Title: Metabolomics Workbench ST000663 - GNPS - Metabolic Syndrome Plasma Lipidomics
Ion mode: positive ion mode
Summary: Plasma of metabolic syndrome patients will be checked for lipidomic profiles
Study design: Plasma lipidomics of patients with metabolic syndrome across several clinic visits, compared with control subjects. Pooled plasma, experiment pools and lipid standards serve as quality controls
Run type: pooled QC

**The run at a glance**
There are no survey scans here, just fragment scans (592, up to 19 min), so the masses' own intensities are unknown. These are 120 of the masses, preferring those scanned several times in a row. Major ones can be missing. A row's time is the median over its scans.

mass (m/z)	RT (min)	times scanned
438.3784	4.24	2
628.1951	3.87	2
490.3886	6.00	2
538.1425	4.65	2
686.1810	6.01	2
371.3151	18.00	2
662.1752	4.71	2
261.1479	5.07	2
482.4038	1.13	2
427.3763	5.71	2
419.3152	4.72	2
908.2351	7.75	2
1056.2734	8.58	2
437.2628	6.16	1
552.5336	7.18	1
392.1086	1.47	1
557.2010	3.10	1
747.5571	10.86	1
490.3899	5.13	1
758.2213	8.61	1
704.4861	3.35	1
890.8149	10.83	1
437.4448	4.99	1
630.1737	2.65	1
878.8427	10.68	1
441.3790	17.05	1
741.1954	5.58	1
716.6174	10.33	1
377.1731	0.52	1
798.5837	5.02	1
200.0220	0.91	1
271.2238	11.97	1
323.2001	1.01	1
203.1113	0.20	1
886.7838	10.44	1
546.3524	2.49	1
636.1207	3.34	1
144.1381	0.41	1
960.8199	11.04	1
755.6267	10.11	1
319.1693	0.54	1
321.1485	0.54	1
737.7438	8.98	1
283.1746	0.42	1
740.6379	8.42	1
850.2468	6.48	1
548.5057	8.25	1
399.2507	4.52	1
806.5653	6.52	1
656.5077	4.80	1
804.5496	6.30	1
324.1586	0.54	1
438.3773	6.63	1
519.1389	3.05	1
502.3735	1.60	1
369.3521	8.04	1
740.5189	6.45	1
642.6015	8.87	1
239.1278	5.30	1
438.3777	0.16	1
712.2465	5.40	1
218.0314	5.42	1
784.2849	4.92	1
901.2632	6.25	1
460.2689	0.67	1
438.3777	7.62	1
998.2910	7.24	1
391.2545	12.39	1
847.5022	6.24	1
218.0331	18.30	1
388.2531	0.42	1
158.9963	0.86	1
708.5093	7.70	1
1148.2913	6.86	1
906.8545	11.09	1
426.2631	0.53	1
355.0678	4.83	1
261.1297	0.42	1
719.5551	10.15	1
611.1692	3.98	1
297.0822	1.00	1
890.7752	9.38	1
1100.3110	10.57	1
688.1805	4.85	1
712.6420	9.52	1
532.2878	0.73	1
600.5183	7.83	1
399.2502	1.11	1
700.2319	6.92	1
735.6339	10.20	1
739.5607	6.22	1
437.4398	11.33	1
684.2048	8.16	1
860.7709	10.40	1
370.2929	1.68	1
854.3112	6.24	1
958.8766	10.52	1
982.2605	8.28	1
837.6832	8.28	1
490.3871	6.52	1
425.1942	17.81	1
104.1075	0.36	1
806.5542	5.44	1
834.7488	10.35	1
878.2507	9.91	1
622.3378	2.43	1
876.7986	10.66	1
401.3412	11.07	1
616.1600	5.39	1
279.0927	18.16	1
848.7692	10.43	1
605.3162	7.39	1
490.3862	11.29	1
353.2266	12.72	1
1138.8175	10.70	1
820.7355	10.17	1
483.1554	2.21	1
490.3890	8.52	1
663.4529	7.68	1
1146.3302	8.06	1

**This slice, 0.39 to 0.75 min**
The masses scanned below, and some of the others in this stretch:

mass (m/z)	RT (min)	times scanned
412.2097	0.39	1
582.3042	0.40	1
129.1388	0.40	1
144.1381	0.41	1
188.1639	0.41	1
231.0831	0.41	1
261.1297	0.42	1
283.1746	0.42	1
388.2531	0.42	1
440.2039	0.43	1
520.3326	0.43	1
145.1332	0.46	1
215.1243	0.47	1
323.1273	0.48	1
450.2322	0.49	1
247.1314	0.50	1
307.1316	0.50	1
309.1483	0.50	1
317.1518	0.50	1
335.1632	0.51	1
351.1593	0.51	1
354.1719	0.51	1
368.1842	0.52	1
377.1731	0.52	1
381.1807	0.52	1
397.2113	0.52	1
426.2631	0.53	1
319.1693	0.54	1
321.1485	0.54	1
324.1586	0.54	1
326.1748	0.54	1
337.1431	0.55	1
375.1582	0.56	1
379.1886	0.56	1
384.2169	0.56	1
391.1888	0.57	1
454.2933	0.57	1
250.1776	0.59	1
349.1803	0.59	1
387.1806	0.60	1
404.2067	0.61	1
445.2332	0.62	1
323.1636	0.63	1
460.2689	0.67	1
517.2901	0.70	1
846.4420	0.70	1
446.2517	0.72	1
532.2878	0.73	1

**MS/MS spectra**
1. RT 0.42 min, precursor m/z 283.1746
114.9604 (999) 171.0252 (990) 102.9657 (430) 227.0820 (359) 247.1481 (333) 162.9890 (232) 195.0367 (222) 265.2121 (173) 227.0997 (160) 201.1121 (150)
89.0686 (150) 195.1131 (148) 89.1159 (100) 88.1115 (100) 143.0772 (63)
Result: Tentative composition C12H27O7+. This spectrum alone may not be enough to confirm it.

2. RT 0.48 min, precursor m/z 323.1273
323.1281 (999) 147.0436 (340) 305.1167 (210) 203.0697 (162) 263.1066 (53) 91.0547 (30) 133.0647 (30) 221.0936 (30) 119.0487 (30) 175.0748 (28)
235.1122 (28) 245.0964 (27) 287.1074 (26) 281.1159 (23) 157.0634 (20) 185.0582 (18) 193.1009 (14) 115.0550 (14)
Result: Likely formula C20H18O4 ([M+H]+, ion C20H19O4+). This scan alone may not settle the call. Estimated probability 0.73.
Annotated peaks: 323.1281 C20H19O4+ precursor; 305.1167 C20H17O3+ loss of H2O; 287.1074 C20H15O2+ loss of 2 H2O; 281.1159 C18H17O3+ loss of C2H2O; 263.1066 C18H15O2+ loss of C2H4O2; 245.0964 C18H13O+ loss of C2H6O3; 235.1122 C17H15O+ loss of C3H4O3; 203.0697 C12H11O3+ loss of C8H8O; 193.1009 C15H13+ loss of C5H6O4; 175.0748 C11H11O2+ loss of C9H8O2; 147.0436 C9H7O2+ loss of C11H12O2; 133.0647 C9H9O+ loss of C11H10O3; 119.0487 C8H7O+; 115.0550 C9H7+; 91.0547 C7H7+

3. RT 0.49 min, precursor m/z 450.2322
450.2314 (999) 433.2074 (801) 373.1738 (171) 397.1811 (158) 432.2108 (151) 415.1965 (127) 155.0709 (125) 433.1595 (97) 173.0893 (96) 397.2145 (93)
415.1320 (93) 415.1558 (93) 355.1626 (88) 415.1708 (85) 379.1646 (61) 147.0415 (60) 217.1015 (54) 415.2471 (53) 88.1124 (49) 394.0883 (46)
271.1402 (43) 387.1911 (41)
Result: The ion is C20H36NO10+. Estimated probability 0.93. Likely class: Carboxylic acids and derivatives. This scan alone may not settle the call.
Annotated peaks: 450.2314 C20H36NO10+ precursor; 433.2074 C20H33O10+ loss of NH3; 415.1965 C20H31O9+ loss of H2O + NH3; 373.1738 C17H27NO8+•; 355.1626 C17H25NO7+•; 217.1015 C17H13+; 155.0709 C8H11O3+

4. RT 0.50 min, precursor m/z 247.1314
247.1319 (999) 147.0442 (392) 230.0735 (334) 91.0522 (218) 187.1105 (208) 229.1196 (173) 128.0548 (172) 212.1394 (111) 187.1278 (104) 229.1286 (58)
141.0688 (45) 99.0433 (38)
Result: Neutral losses: C2H4O2 to 187.1105. By mass alone: 141.0688 C11H9+.

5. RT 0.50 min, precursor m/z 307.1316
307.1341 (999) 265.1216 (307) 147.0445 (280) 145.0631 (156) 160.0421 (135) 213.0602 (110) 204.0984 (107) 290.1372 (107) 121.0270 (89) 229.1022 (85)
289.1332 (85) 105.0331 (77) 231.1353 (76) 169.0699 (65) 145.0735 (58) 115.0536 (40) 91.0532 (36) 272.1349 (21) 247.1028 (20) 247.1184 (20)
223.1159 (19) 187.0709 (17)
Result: Tentative composition C20H19O3+.

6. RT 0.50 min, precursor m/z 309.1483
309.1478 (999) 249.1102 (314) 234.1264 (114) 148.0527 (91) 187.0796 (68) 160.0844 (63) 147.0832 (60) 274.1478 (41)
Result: Tentative composition C20H21O3+. This ion alone may not settle the call.

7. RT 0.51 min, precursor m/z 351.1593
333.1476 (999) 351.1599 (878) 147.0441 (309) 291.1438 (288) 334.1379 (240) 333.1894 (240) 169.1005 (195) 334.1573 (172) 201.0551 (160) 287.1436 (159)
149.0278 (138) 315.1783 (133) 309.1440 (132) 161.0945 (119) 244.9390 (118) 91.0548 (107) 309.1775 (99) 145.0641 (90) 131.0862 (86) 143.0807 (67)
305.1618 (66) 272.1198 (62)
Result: Tentative composition C22H23O4+. Estimated probability 0.56.
Annotated peaks: 351.1599 C22H23O4+ precursor; 334.1573 C22H22O3+•; 333.1476 C22H21O3+ loss of H2O; 287.1436 C21H19O+ loss of CH2O2 + H2O; 201.0551 C12H9O3+ loss of C10H14O; 169.1005 C13H13+ loss of C9H10O4; 147.0441 C9H7O2+; 145.0641 C10H9O+; 131.0862 C10H11+; 91.0548 C7H7+

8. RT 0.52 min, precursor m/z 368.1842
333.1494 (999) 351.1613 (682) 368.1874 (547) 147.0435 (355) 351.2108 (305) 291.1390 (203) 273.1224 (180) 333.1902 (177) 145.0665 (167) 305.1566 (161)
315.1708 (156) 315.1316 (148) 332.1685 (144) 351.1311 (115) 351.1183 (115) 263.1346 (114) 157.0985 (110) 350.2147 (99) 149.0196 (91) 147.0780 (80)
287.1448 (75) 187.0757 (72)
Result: Tentative composition C22H26NO4+.

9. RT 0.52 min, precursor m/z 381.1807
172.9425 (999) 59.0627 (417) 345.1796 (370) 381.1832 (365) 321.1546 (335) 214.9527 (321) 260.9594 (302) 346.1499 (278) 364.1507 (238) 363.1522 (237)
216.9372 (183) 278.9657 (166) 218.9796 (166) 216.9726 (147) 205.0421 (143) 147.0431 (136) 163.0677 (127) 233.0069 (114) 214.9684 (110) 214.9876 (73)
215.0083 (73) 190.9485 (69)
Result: Tentative composition C22H25N2O4+. Much of the strong signal is not assigned to this ion.

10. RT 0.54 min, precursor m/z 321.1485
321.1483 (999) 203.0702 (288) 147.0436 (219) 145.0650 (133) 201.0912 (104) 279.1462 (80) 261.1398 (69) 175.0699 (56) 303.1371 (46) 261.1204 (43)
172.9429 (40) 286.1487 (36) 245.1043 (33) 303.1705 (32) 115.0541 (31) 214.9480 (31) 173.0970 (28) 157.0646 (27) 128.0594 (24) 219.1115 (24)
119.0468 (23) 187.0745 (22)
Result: Tentative composition C21H21O3+. Estimated probability 0.87.
Ranked candidates for C21H20O3 [M+H]+: Cc1ccc(C=CC(=O)CC(=O)C=Cc2ccc(O)cc2)cc1C, p=12%; Cc1ccc(C=CC(=O)c2cc3c(cc2O)OC(C)(C)C=C3)cc1, p=12%; Cc1ccc(C=CC(=O)c2ccc3c(c2O)C=CC(C)(C)O3)cc1, p=10%; not listed, p=66%
Annotated peaks: 321.1483 C21H21O3+ precursor; 303.1371 C21H19O2+ loss of H2O; 203.0702 C12H11O3+ loss of C9H10; 201.0912 C13H13O2+ loss of C8H8O; 187.0745 C12H11O2+ loss of C9H10O; 157.0646 C11H9O+ loss of C10H12O2; 147.0436 C9H7O2+ loss of C12H14O; 145.0650 C10H9O+ loss of C11H12O2; 115.0541 C9H7+

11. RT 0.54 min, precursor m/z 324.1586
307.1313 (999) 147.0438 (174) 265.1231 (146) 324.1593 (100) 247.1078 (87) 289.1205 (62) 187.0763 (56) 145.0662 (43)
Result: Tentative composition C20H22NO3+. Estimated probability 0.78.
Annotated peaks: 324.1593 C20H22NO3+ precursor; 307.1313 C20H19O3+ loss of NH3; 289.1205 C20H17O2+ loss of H2O + NH3; 265.1231 C18H17O2+ loss of C2H5NO; 147.0438 C9H7O2+ loss of C11H15NO

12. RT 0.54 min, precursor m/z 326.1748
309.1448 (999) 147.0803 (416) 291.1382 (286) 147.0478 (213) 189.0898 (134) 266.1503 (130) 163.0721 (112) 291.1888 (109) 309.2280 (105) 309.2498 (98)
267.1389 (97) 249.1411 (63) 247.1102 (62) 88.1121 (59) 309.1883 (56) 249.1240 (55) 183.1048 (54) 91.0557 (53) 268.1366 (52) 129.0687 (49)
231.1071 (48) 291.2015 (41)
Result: Tentative composition C20H24NO3+.

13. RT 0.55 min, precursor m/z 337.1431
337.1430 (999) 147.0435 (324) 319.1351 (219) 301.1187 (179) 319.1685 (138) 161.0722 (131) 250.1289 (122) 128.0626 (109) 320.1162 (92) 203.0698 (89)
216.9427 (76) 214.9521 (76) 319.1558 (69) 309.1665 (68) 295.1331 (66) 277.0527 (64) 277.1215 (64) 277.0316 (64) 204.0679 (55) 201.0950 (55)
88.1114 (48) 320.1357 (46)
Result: Tentative composition C21H21O4+.

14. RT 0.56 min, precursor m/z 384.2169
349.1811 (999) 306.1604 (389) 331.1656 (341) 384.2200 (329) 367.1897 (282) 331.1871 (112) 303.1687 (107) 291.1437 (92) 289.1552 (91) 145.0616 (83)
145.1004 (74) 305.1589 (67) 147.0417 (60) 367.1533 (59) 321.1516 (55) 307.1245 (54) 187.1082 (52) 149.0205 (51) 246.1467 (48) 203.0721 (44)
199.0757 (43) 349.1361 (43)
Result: Tentative composition C23H30NO4+. Estimated probability 0.62.
Annotated peaks: 384.2200 C23H30NO4+ precursor; 367.1897 C23H27O4+ loss of NH3; 349.1811 C23H25O3+ loss of H2O + NH3; 306.1604 C21H22O2+•; 199.0757 C13H11O2+ loss of C10H19NO2; 145.1004 C11H13+

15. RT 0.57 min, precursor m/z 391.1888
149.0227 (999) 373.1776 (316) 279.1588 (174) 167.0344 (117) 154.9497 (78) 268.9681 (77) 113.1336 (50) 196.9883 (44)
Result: Neutral losses: H2O to 373.1776. Formula candidates: C25H27O4+ 0.93. If C25H27O4+: fragments: 373.1776 C25H25O3+, 167.0344 C8H7O4+, 149.0227 C8H5O3+.

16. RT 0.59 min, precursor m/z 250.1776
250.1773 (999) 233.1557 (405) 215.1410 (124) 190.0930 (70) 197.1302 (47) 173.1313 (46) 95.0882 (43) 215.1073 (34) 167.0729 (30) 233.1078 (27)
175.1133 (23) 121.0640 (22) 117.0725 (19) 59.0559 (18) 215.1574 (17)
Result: The ion is C13H25NNaO2+. This ion alone may not settle the call.

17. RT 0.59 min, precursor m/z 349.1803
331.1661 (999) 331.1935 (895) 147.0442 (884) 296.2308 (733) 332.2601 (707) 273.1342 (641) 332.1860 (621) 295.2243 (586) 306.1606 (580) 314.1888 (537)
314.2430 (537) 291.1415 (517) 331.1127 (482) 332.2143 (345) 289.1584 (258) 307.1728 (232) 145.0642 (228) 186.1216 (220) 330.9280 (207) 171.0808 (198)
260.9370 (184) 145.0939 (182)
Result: Neutral losses: C2H4O2 to 289.1584.

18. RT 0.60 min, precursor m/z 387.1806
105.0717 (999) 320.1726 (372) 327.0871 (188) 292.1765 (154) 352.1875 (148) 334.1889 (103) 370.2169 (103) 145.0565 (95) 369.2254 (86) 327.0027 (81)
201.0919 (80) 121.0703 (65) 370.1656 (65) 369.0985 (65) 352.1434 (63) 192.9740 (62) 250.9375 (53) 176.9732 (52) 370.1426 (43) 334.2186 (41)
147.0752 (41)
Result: Tentative composition C22H27O6+.

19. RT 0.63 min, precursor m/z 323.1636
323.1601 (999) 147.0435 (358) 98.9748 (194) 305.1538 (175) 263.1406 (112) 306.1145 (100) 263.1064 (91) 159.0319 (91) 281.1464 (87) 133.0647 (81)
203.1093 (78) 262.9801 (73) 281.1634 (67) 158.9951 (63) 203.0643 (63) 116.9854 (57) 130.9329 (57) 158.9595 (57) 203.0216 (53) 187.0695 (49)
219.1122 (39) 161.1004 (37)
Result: Neutral losses: H2O to 305.1538. Formula candidates: C13H27N2O5S+ 0.09.

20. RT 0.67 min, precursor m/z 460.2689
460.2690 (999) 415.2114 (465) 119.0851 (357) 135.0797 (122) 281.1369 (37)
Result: Tentative composition C26H38NO6+. Estimated probability 0.59.
Annotated peaks: 460.2690 C26H38NO6+ precursor; 415.2114 C24H31O6+ loss of C2H7N; 281.1369 C15H21O5+ loss of C11H17NO; 135.0797 C9H11O+; 119.0851 C9H11+

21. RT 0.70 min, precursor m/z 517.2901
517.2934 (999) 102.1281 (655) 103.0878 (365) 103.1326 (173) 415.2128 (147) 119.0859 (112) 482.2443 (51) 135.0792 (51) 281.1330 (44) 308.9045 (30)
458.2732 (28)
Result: By mass alone: 119.0859 C9H11+, 102.1281 C6H16N+.

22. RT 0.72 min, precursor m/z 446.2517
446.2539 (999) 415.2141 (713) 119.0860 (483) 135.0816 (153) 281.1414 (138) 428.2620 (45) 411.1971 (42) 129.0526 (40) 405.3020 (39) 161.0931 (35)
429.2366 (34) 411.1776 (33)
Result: The ion is C25H36NO6+. This scan alone may not settle the call.

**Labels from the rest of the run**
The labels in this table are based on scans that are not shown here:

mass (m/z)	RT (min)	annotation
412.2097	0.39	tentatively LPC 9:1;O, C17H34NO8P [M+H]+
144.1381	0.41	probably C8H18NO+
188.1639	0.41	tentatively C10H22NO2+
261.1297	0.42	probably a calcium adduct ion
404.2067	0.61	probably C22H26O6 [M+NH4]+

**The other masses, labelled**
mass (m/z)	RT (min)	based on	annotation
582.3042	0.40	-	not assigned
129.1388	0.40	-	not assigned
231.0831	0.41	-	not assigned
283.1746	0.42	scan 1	tentatively C12H27O7+
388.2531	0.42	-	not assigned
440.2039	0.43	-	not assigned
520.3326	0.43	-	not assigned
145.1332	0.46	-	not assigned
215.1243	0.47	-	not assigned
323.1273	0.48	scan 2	probably C20H18O4 [M+H]+
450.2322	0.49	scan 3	probably C20H36NO10+
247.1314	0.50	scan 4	not assigned
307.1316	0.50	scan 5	tentatively C20H19O3+
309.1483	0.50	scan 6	tentatively C20H21O3+
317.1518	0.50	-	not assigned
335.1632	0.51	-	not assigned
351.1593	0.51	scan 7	tentatively C22H23O4+
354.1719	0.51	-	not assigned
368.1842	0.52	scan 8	tentatively C22H26NO4+
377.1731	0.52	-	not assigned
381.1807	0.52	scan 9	tentatively C22H25N2O4+ (the spectrum may be mixed)
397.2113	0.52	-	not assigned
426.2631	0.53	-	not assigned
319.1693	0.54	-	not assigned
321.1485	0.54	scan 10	tentatively C21H21O3+
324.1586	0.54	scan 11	tentatively C20H22NO3+
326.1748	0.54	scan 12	tentatively C20H24NO3+
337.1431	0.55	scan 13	tentatively C21H21O4+
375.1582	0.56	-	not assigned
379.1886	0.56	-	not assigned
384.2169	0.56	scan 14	tentatively C23H30NO4+
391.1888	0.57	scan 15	not assigned
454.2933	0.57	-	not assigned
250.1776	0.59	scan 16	probably C13H25NNaO2+
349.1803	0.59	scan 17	not assigned
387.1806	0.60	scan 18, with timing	probably [M+H]+ of the molecule that gives 404.2067 (C22H26O6)
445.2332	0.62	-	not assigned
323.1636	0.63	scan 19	not assigned
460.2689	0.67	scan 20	tentatively C26H38NO6+
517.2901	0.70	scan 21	not assigned
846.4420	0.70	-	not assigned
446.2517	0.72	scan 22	probably C25H36NO6+
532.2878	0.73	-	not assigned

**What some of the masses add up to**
- At 0.61 min, 2 masses probably come from one molecule, C22H26O6: 404.2067 [M+NH4]+ and 387.1806 [M+H]+.